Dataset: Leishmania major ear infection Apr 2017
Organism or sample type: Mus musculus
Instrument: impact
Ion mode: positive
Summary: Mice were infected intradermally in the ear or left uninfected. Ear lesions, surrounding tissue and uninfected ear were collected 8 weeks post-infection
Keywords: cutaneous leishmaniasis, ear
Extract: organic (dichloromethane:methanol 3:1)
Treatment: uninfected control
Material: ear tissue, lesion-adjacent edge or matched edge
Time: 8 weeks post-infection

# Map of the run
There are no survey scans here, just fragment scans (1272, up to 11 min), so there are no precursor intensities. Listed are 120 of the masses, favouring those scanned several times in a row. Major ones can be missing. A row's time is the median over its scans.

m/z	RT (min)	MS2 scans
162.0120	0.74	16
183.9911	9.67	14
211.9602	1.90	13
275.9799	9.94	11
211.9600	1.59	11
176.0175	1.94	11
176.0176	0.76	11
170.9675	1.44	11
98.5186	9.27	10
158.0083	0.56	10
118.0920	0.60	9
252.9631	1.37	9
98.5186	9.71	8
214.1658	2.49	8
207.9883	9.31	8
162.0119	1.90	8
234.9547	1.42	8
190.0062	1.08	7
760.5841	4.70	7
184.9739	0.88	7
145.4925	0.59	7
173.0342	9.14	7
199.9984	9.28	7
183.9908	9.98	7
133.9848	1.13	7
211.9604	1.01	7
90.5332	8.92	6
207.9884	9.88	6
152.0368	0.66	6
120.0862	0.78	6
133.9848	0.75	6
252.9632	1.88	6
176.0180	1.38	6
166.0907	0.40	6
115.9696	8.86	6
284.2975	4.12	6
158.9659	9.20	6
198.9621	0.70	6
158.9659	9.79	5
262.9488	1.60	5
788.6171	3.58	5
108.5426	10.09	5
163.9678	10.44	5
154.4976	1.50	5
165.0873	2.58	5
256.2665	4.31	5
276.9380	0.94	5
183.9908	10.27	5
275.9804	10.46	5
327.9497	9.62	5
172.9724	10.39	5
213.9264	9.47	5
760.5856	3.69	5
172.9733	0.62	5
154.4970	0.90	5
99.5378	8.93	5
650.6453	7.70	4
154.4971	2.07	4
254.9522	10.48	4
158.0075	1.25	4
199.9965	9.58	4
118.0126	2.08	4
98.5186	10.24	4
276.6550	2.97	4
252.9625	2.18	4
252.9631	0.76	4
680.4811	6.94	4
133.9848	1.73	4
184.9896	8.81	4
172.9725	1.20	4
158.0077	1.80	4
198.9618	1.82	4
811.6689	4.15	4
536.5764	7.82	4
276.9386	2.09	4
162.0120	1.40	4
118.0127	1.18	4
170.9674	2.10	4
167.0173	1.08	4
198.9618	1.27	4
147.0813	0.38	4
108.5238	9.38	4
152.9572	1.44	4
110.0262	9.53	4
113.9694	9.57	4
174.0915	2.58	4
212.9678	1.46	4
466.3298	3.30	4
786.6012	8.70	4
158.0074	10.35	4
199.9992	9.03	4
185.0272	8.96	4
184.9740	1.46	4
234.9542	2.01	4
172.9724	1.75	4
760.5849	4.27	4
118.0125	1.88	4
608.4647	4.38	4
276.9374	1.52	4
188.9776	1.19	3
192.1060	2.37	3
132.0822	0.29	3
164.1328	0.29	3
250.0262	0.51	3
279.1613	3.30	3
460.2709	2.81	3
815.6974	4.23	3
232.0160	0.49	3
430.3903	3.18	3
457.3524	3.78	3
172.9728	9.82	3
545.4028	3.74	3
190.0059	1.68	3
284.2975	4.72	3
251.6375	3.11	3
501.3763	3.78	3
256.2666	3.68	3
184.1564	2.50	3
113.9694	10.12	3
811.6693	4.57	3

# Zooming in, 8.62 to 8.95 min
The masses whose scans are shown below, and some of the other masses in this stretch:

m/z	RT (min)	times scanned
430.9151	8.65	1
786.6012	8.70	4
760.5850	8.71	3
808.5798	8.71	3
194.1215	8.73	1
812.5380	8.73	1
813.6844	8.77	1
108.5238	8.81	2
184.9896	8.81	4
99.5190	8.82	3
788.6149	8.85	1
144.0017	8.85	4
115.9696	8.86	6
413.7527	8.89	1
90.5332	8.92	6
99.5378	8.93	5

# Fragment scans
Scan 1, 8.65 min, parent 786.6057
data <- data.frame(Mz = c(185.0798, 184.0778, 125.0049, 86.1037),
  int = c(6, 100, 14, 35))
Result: Tentative composition C44H85NO8P+. Likely class: Glycerophospholipids.
Peak assignments:
  m/z 184.0778 C12H10NO+

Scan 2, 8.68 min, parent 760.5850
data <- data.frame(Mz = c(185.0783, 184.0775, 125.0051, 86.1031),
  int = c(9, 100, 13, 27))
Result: Likely formula C42H82NO8P ([M+H]+, ion C42H83NO8P+). A better scan would help confirm this.
Peak assignments:
  m/z 184.0775 C12H10NO+

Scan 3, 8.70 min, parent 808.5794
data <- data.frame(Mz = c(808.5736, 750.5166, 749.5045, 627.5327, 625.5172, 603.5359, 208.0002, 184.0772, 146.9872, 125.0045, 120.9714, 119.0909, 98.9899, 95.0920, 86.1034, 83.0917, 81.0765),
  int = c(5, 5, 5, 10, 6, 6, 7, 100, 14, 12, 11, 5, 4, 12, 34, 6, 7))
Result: Composition C44H84NNaO8P+; not identified further. Likely class: Glycerophospholipids. This ion alone may not settle the call.
Peak assignments:
  m/z 184.0772 C12H10NO+

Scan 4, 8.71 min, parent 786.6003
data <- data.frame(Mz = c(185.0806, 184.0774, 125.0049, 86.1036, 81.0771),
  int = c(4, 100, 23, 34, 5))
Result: Composition C44H85NO8P+; not identified further.
Peak assignments:
  m/z 184.0774 C12H10NO+

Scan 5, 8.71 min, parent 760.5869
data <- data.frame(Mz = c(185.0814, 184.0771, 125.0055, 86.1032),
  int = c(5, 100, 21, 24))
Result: Likely formula C42H82NO8P ([M+H]+, ion C42H83NO8P+). A better scan would help confirm this.
Peak assignments:
  m/z 184.0771 C12H10NO+

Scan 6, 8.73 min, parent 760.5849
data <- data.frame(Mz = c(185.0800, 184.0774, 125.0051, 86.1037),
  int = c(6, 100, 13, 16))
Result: Likely formula C42H82NO8P ([M+H]+, ion C42H83NO8P+). A better scan would help confirm this.
Peak assignments:
  m/z 184.0774 C12H10NO+

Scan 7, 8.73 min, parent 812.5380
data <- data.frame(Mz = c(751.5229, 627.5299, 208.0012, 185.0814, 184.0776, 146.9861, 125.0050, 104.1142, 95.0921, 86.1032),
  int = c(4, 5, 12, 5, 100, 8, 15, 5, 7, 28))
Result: Tentative composition C44H79NO10P+. Likely class: Glycerophospholipids.
Peak assignments:
  m/z 146.9861 C4H4O4P+
  m/z 184.0776 C12H10NO+
  m/z 208.0012 C5H7NO6P+

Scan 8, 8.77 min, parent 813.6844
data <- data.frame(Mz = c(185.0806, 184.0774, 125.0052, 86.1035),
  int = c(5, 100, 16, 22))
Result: Likely formula C47H93N2O6P ([M+H]+, ion C47H94N2O6P+). A better scan would help confirm this.
Peak assignments:
  m/z 184.0774 C12H10NO+

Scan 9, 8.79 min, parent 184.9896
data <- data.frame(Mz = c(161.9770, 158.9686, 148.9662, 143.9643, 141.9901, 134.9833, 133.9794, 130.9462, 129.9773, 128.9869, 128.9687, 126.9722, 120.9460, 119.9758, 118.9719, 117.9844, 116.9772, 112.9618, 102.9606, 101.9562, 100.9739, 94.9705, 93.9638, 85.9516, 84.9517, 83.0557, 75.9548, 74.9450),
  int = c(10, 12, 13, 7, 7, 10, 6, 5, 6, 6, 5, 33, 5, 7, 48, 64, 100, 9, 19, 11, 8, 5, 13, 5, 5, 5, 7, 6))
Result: Likely inorganic or metal-containing ion.

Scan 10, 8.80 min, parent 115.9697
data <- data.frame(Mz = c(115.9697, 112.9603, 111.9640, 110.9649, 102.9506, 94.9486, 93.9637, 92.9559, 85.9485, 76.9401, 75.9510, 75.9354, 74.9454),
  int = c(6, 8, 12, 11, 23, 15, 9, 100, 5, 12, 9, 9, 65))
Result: Likely inorganic or metal-containing ion.

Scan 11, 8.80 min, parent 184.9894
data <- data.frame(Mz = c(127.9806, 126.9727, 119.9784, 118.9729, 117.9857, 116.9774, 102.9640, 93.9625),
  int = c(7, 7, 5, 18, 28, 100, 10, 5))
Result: Likely inorganic or metal-containing ion.

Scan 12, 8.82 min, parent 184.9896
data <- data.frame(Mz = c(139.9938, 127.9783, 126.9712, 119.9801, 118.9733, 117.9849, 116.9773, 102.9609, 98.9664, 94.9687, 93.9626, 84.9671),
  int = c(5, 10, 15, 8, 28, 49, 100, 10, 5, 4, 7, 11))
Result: Likely inorganic or metal-containing ion.

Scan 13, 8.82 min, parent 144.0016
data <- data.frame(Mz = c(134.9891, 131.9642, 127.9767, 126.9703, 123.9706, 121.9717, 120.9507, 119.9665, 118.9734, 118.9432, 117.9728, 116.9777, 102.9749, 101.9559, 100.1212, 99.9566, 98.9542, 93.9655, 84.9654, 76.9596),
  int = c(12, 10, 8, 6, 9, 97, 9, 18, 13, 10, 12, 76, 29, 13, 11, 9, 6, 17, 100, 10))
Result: Likely inorganic or metal-containing ion.

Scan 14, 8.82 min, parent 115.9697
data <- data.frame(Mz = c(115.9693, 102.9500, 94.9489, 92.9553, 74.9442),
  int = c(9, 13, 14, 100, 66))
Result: Likely inorganic or metal-containing ion.

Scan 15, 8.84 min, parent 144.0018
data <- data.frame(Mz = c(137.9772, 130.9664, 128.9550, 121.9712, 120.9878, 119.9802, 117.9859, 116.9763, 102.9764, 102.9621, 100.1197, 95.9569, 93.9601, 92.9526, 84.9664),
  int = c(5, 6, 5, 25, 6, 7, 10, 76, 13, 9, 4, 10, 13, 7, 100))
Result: Likely inorganic or metal-containing ion.

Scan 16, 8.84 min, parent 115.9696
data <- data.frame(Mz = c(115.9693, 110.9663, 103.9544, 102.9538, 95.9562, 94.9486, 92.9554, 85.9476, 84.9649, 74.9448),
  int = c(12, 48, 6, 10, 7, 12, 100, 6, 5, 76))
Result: Likely inorganic or metal-containing ion.

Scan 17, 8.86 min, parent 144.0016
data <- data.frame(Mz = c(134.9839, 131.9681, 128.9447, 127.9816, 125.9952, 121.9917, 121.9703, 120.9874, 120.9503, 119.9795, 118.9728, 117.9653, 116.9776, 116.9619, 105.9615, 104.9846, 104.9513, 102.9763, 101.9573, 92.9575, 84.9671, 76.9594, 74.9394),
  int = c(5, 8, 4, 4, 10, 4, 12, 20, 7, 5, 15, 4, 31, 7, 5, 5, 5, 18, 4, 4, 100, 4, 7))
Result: Likely inorganic or metal-containing ion.

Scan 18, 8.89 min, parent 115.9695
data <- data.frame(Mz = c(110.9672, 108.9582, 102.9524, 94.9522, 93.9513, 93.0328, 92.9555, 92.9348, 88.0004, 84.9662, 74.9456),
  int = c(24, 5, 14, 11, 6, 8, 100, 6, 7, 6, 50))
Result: Likely inorganic or metal-containing ion.

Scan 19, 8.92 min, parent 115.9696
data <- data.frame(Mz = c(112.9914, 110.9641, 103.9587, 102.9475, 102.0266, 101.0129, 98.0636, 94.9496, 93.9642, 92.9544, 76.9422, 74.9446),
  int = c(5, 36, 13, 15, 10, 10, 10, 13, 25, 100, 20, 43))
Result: Likely inorganic or metal-containing ion.

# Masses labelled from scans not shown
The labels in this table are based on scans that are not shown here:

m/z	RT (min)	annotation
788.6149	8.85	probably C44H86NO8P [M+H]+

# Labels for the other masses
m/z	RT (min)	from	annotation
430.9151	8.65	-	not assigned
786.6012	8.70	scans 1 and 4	tentatively C44H85NO8P+
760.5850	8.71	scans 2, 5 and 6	probably C42H82NO8P [M+H]+
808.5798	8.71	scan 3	probably C44H84NNaO8P+
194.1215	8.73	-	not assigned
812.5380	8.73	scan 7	tentatively C44H79NO10P+
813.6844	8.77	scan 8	probably C47H93N2O6P [M+H]+
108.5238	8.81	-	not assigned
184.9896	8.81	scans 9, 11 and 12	probably an inorganic or metal-containing ion
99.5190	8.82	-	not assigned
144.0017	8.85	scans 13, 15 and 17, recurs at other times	probably an inorganic or metal-containing ion (perhaps background, or a peak's tail)
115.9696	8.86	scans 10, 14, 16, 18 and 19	probably an inorganic or metal-containing ion
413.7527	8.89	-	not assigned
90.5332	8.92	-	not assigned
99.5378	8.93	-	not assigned